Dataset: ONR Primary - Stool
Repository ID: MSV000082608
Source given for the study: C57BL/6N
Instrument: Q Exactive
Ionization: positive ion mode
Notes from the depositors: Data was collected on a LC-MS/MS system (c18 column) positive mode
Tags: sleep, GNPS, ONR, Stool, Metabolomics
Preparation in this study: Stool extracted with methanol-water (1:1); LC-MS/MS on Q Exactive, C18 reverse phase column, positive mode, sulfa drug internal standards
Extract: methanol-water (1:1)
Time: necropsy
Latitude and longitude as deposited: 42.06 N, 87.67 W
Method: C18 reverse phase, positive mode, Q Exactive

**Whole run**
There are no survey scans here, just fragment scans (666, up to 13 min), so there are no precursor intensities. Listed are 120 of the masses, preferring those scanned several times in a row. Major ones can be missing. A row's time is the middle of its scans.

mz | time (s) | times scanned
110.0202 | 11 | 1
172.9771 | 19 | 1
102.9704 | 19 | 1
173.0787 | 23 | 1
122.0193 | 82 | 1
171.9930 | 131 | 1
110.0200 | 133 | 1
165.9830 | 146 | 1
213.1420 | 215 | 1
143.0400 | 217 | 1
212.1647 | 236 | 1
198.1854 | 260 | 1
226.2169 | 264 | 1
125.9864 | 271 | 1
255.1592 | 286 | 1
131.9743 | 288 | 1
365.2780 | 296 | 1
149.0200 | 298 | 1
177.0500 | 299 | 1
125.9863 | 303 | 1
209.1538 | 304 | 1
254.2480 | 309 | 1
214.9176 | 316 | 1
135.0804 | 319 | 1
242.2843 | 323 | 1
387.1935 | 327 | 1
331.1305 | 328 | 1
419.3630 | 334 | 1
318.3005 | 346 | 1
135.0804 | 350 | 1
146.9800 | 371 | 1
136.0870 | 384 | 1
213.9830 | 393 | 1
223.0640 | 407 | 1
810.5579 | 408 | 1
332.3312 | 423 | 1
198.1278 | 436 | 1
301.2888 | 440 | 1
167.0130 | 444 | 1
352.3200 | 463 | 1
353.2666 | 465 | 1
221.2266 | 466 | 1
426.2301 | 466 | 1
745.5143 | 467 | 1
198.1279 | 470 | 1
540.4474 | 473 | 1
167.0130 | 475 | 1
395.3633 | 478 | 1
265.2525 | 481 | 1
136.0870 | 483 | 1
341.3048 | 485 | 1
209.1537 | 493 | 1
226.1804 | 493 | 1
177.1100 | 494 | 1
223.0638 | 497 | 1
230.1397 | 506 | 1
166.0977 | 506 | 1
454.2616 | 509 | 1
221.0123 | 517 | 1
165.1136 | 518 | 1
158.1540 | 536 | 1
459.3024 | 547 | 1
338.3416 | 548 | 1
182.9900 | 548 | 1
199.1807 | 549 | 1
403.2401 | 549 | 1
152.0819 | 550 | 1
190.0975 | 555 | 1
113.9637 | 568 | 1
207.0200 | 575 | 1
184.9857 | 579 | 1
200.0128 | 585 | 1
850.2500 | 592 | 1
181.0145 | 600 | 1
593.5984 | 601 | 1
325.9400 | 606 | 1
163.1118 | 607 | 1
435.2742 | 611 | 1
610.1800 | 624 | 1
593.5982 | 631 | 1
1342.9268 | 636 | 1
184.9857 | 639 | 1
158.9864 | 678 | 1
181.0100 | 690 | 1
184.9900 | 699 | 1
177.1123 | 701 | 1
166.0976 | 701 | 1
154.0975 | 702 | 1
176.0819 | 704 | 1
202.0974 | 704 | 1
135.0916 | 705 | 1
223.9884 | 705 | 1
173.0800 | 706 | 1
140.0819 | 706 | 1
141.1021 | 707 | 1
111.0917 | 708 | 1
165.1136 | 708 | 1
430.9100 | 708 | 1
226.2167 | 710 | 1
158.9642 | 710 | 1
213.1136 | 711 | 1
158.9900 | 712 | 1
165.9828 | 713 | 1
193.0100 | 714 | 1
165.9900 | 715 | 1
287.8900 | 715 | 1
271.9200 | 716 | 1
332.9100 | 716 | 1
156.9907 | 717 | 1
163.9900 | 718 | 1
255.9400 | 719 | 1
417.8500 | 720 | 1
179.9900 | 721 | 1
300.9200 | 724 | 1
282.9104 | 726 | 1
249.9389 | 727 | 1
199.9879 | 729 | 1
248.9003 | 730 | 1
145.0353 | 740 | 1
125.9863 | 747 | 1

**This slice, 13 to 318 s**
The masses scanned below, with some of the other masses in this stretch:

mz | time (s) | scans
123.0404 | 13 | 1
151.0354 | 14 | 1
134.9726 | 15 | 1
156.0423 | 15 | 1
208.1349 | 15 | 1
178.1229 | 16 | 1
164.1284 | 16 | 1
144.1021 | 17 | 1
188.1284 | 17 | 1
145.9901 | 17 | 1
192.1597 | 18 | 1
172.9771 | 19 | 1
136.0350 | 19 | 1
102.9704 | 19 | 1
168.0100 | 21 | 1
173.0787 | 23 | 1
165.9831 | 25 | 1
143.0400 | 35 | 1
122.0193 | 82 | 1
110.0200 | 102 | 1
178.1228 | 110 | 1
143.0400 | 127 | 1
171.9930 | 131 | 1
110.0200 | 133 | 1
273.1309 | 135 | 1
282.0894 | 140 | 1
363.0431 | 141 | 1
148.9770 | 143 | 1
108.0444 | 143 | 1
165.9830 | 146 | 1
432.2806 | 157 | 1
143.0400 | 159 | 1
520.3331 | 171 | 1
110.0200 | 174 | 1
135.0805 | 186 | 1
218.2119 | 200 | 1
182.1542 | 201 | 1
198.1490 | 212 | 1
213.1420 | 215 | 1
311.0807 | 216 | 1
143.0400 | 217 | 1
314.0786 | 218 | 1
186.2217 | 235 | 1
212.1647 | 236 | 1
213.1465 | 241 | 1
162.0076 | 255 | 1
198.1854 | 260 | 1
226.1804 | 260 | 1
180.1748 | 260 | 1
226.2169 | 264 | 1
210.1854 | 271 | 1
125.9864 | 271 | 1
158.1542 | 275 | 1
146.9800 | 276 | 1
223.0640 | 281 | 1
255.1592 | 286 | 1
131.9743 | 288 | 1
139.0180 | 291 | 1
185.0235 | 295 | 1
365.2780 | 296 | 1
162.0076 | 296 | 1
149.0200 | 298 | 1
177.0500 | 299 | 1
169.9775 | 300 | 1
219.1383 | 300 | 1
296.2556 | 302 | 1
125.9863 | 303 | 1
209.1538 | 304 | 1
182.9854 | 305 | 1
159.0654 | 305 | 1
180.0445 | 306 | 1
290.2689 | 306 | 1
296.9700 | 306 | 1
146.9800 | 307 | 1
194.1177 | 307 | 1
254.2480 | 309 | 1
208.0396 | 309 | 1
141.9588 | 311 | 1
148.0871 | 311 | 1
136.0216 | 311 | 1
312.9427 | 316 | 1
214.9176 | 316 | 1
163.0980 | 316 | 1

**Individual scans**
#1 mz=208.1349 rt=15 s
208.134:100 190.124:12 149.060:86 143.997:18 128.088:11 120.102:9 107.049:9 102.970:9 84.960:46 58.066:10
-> Composition C12H18NO2+; not identified further. Confidence 1.00.
Structure candidates for C12H17NO2 [M]+, most likely first: Phenylalanine betaine, C[N+](C)(C)C(Cc1ccccc1)C(=O)[O-]: 12%; none of these: 88%
Peaks: 208.134 C12H18NO2+ precursor; 149.060 C9H9O2+ loss of C3H9N; 120.102 C5H14NO2+ loss of C7H4; 107.049 C7H7O+; 58.066 C3H8N+

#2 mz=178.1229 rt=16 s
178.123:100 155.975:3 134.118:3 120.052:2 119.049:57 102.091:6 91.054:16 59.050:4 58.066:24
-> Composition C11H16NO+; not identified further. Confidence 1.00. Class: Benzene and substituted derivatives.
Structure candidates for C11H16NO [M]+, most likely first: (3-formylphenyl)methyl-trimethylazanium, C[N+](C)(C)Cc1cccc(C=O)c1: 18%; (2-formylphenyl)methyl-trimethylazanium, C[N+](C)(C)Cc1ccccc1C=O: 18%; trimethyl(phenacyl)azanium, C[N+](C)(C)CC(=O)c1ccccc1: 16%; (4-formylphenyl)methyl-trimethylazanium, C[N+](C)(C)Cc1ccc(C=O)cc1: 4%; none of these: 44%
Peaks: 178.123 C11H16NO+ precursor; 119.049 C8H7O+ loss of C3H9N; 102.091 C5H12NO+ loss of C6H4; 91.054 C7H7+ loss of C4H9NO; 59.050 C3H7O+; 58.066 C3H8N+

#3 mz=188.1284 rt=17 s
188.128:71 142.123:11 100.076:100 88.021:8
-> C9H18NO3+; most likely C9H17NO3 as [M+H]+. No structure assigned. Confidence 0.91.
Structure candidates for C9H17NO3 [M+H]+, most likely first: ethyl 3-morpholin-4-ylpropanoate, CCOC(=O)CCN1CCOCC1: 14%; none of these: 86%
Peaks: 188.128 C9H18NO3+ precursor; 142.123 C8H16NO+ loss of CH2O2; 100.076 C5H10NO+ loss of C4H8O2

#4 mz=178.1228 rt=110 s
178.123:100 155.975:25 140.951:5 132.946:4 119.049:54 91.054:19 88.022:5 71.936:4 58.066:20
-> Composition C11H16NO+; not identified further. Confidence 1.00.
Structure candidates for C11H16NO [M]+, most likely first: trimethyl(phenacyl)azanium, C[N+](C)(C)CC(=O)c1ccccc1: 23%; (3-formylphenyl)methyl-trimethylazanium, C[N+](C)(C)Cc1cccc(C=O)c1: 18%; (2-formylphenyl)methyl-trimethylazanium, C[N+](C)(C)Cc1ccccc1C=O: 17%; (4-formylphenyl)methyl-trimethylazanium, C[N+](C)(C)Cc1ccc(C=O)cc1: 4%; none of these: 38%
Peaks: 178.123 C11H16NO+ precursor; 119.049 C8H7O+ loss of C3H9N; 91.054 C7H7+ loss of C4H9NO; 58.066 C3H8N+

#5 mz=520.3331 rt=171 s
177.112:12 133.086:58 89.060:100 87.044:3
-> [M+NH4]+ of C22H46O12: undecaethylene glycol, OCCOCCOCCOCCOCCOCCOCCOCCOCCOCCOCCO. Confidence 0.95. Class: Organooxygen compounds.
Structure candidates for C22H46O12 [M+NH4]+, most likely first: undecaethylene glycol, OCCOCCOCCOCCOCCOCCOCCOCCOCCOCCOCCO: 95%; none of these: 5%
Peaks: 177.112 C8H17O4+; 133.086 C6H13O3+; 89.060 C4H9O2+

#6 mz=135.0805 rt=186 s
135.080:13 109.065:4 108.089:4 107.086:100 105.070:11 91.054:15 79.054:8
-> Composition C9H11O+; not identified further. Confidence 1.00. Class: Benzene and substituted derivatives.
Peaks: 135.080 C9H11O+ precursor; 109.065 C7H9O+ loss of C2H2; 107.086 C8H11+ loss of CO; 105.070 C8H9+ loss of CH2O; 91.054 C7H7+ loss of C2H4O; 79.054 C6H7+ loss of C3H4O

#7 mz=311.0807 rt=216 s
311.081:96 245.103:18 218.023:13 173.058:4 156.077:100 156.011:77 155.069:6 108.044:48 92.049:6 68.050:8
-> [M+H]+ of Sulfadimethoxine (C12H14N4O4S); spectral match. COc1cc(NS(=O)(=O)c2ccc(N)cc2)nc(OC)n1 Alternative with the same formula: Sulfadoxine (COc1ncnc(NS(=O)(=O)c2ccc(N)cc2)c1OC). Compound class: Benzene and substituted derivatives.
Peaks: 311.081 C12H15N4O4S+ precursor; 245.103 C12H13N4O2+ loss of H2O2S; 218.023 C6H8N3O4S+ loss of C6H7N; 156.077 C6H10N3O2+; 156.011 C6H6NO2S+; 108.044 C6H6NO+; 92.049 C6H6N+

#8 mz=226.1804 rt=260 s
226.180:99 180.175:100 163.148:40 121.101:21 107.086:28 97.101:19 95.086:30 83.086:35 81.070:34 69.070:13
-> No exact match. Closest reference: FA 13:1;O2 ([M+H-H2O]+ 227.1642), shifted by -0.9840 (+HN -O). Ion formula C13H24NO2+. Most simply O replaced by NH (such as acid to amide), position undetermined. The link is tentative.
Peaks: 226.180 C13H24NO2+ precursor; 180.175 C12H22N+ loss of CH2O2; 163.148 C12H19+ loss of CH5NO2; 121.101 C9H13+; 107.086 C8H11+; 97.101 C7H13+; 95.086 C7H11+; 83.086 C6H11+; 81.070 C6H9+; 69.070 C5H9+

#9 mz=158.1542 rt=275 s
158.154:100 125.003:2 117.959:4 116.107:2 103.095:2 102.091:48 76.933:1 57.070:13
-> C9H20NO+; most likely C9H19NO as [M+H]+. No structure assigned. Confidence 0.97.
Peaks: 158.154 C9H20NO+ precursor; 102.091 C5H12NO+ loss of C4H8; 57.070 C4H9+

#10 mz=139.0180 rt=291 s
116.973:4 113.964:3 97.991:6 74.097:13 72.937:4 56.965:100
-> Likely inorganic or metal-containing ion. Confidence 0.80.

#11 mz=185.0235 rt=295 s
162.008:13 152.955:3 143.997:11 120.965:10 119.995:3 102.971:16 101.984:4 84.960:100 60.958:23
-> Likely inorganic or metal-containing ion. Confidence 0.80.

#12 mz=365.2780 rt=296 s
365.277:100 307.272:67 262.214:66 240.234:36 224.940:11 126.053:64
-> [M+Na]+ of C19H38N2O3: Lauramidopropyl betaine, CCCCCCCCCCCC(=O)NCCC[N+](C)(C)CC(=O)[O-], or an isomer much like it. Confidence 0.94. Class: Carboxylic acids and derivatives.
Peaks: 365.277 C19H38N2NaO3+ precursor; 307.272 C17H36N2NaO+ loss of C2H2O2; 262.214 C15H29NNaO+; 126.053 C4H9NNaO2+

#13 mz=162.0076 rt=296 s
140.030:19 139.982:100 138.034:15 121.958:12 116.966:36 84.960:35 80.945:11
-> Likely inorganic or metal-containing ion. Confidence 0.80.

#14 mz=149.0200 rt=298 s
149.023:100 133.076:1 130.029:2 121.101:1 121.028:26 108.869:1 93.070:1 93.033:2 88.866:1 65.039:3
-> Fragments with one fitting formula: 65.039 C5H5+.

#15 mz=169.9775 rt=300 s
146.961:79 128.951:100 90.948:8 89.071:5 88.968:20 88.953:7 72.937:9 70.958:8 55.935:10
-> Likely inorganic or metal-containing ion. Confidence 0.80.

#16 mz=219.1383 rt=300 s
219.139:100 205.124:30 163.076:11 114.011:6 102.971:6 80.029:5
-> Tentative composition C14H19O2+. Confidence 0.89.
Structure candidates, most likely first: 2-methoxy-2,5,7,8-tetramethyl-3,4-dihydrochromen-6-ol, COC1(C)CCc2c(C)c(O)c(C)c(C)c2O1 as [M+H-H2O]+: 8%; 2,2,7-trimethyl-5,8-dimethylidene-3,4-dihydrochromen-6-ol, C=c1c(O)c(C)c(=C)c2c1CCC(C)(C)O2 as [M+H]+: 5%; 1-(4-methoxy-3,5-dimethylphenyl)pent-4-en-1-one, C=CCCC(=O)c1cc(C)c(OC)c(C)c1 as [M+H]+: 4%; none of these: 83%
Peaks: 219.139 C14H19O2+ precursor; 205.124 C13H17O2+ loss of CH2; 163.076 C10H11O2+ loss of C4H8

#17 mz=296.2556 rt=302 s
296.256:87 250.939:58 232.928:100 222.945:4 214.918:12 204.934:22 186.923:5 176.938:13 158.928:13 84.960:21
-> Likely inorganic or metal-containing ion. Confidence 0.80.

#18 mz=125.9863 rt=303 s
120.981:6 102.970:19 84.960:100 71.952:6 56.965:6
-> Likely calcium adduct ion: CaC3H4NO2+. Confidence 0.65.

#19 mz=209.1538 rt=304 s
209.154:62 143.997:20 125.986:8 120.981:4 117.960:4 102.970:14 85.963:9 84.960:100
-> Composition C13H21O2+; not identified further. This scan alone may not settle the call. Some main peaks are unassigned, so the spectrum may be mixed.

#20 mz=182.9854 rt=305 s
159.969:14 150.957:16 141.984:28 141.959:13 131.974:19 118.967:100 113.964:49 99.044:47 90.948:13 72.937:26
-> Likely inorganic or metal-containing ion. Confidence 0.80.

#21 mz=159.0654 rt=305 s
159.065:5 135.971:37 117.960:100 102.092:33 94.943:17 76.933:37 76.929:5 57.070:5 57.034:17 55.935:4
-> Likely inorganic or metal-containing ion. Confidence 0.80.

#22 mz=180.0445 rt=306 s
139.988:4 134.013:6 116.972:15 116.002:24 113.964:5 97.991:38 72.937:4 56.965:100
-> Likely calcium adduct ion: CaC6H10N3O+. Confidence 0.94.

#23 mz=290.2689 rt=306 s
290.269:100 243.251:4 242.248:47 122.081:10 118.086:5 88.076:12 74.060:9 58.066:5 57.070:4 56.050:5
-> C16H36NO3+; most likely C16H35NO3 as [M+H]+. No structure assigned. Confidence 0.90. Class: Organonitrogen compounds.
Structure candidates for C16H35NO3 [M+H]+, most likely first: N,N-bis(2-hydroxyethyl)dodecan-1-amine oxide, CCCCCCCCCCCC[N+]([O-])(CCO)CCO: 49%; none of these: 51%
Peaks: 290.269 C16H36NO3+ precursor; 242.248 C15H32NO+ loss of CH4O2; 122.081 C4H12NO3+; 118.086 C5H12NO2+; 88.076 C4H10NO+; 74.060 C3H8NO+; 58.066 C3H8N+; 57.070 C4H9+; 56.050 C3H6N+

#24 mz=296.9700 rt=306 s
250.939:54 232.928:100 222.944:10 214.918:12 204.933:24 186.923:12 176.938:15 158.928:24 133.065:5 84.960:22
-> Likely inorganic or metal-containing ion. Confidence 0.80.

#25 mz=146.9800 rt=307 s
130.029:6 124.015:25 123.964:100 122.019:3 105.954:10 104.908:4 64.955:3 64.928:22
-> Likely inorganic or metal-containing ion. This scan alone may not settle the call. Confidence 0.69.

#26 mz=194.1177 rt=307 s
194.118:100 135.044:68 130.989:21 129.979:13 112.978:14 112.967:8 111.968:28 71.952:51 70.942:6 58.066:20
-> C11H16NO2+; most likely C11H16NO2 as [M]+. No structure assigned.

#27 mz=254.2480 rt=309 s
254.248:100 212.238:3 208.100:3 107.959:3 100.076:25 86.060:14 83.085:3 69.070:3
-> Composition C16H32NO+; not identified further. Confidence 0.99.
Peaks: 254.248 C16H32NO+ precursor; 212.238 C14H30N+ loss of C2H2O; 100.076 C5H10NO+; 86.060 C4H8NO+; 83.085 C6H11+; 69.070 C5H9+

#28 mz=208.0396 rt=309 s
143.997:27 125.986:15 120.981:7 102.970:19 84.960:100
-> Likely calcium adduct ion: CaC7H10N3O2+. Confidence 0.80.

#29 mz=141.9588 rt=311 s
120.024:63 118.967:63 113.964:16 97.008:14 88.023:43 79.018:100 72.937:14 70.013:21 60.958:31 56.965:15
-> Likely inorganic or metal-containing ion. This scan alone may not settle the call. Confidence 0.78.

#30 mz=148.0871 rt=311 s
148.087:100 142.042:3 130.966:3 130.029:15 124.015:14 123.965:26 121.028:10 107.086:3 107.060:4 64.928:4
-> Tentative composition C8H10N3+. This scan alone may not settle the call.

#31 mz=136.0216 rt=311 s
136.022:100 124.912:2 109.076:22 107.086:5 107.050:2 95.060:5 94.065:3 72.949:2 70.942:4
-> Not annotated.

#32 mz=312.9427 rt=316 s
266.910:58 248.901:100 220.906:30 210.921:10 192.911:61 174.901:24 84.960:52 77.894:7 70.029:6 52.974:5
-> Likely inorganic or metal-containing ion. Confidence 0.80.

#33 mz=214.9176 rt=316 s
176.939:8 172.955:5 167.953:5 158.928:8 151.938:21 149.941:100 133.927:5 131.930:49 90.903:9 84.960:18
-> Likely inorganic or metal-containing ion. Confidence 0.80.

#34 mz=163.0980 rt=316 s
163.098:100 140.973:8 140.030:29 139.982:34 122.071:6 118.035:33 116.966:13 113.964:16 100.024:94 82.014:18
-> Tentative composition C8H11N4+. This spectrum alone may not be enough to confirm it. Some main peaks are unassigned, so the spectrum may be mixed.

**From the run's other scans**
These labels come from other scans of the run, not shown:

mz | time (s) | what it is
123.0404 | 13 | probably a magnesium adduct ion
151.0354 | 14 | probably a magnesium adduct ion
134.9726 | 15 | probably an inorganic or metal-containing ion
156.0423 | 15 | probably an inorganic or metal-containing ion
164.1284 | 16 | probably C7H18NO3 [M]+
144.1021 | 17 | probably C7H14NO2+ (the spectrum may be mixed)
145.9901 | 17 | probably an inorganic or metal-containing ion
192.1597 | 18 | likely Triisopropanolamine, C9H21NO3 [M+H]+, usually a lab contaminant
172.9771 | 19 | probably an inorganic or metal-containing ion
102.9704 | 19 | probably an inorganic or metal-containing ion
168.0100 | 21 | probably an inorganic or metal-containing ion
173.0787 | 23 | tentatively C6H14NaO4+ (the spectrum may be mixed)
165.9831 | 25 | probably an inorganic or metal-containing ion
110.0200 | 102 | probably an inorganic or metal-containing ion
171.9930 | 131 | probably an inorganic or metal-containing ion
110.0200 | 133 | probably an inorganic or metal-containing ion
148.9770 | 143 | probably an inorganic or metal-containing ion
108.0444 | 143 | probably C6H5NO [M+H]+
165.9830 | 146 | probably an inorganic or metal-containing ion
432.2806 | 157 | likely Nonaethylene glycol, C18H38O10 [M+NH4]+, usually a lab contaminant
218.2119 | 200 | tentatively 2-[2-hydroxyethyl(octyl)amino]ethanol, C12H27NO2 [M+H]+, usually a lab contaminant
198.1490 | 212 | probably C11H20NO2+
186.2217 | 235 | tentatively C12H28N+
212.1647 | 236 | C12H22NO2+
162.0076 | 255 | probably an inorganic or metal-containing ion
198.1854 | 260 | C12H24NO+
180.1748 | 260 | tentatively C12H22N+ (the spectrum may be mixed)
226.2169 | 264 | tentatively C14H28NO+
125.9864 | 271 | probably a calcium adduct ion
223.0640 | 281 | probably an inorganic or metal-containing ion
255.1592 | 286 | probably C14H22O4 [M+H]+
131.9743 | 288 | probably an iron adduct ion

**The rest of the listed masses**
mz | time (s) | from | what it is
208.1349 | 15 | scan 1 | C12H18NO2+
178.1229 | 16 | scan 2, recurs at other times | C11H16NO+ (perhaps background, or a peak's tail)
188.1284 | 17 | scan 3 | probably C9H17NO3 [M+H]+
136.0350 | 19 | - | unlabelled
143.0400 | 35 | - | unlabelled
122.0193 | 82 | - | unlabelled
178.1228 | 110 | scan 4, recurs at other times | C11H16NO+ (perhaps background, or a peak's tail)
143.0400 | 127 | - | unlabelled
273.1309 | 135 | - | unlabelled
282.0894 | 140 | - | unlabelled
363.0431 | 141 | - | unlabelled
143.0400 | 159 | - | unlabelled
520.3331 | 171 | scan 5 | undecaethylene glycol, C22H46O12 [M+NH4]+, usually a lab contaminant
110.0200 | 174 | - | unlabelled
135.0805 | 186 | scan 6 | C9H11O+
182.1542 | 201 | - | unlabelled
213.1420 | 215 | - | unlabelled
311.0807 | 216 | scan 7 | putatively Sulfadimethoxine or an isomer, C12H14N4O4S [M+H]+, often an added standard
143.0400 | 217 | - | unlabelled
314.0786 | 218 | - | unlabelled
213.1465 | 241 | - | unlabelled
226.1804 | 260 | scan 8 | C13H24NO2+
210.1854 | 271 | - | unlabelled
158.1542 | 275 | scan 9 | probably C9H19NO [M+H]+
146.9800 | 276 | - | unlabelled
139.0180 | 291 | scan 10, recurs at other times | probably an inorganic or metal-containing ion (perhaps background, or a peak's tail)
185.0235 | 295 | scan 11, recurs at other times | probably an inorganic or metal-containing ion (perhaps background, or a peak's tail)
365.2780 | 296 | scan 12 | Lauramidopropyl betaine or an isomer, C19H38N2O3 [M+Na]+, usually a lab contaminant
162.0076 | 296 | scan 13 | probably an inorganic or metal-containing ion
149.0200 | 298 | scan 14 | unlabelled
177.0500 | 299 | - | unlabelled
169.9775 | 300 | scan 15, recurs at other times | probably an inorganic or metal-containing ion (perhaps background, or a peak's tail)
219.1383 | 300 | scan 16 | tentatively C14H19O2+
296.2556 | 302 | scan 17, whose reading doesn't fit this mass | unlabelled
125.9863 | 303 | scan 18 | probably a calcium adduct ion
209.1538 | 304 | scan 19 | probably C13H21O2+ (the spectrum may be mixed)
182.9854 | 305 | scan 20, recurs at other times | probably an inorganic or metal-containing ion (perhaps background, or a peak's tail)
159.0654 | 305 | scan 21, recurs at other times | probably an inorganic or metal-containing ion (perhaps background, or a peak's tail)
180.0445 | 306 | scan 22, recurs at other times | probably a calcium adduct ion (perhaps background, or a peak's tail)
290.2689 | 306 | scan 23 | probably C16H35NO3 [M+H]+
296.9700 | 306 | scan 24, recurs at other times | probably an inorganic or metal-containing ion (perhaps background, or a peak's tail)
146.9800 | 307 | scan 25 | probably an inorganic or metal-containing ion
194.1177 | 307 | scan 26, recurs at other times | probably C11H16NO2 [M]+ (perhaps background, or a peak's tail)
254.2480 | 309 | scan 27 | C16H32NO+
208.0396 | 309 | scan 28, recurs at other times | probably a calcium adduct ion (perhaps background, or a peak's tail)
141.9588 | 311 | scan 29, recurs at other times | probably an inorganic or metal-containing ion (perhaps background, or a peak's tail)
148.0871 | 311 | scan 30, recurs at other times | tentatively C8H10N3+ (perhaps background, or a peak's tail)
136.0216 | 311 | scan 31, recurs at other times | unlabelled (perhaps background, or a peak's tail)
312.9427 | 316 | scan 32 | probably an inorganic or metal-containing ion
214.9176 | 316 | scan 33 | probably an inorganic or metal-containing ion
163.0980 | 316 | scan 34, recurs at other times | tentatively C8H11N4+ (the spectrum may be mixed) (perhaps background, or a peak's tail)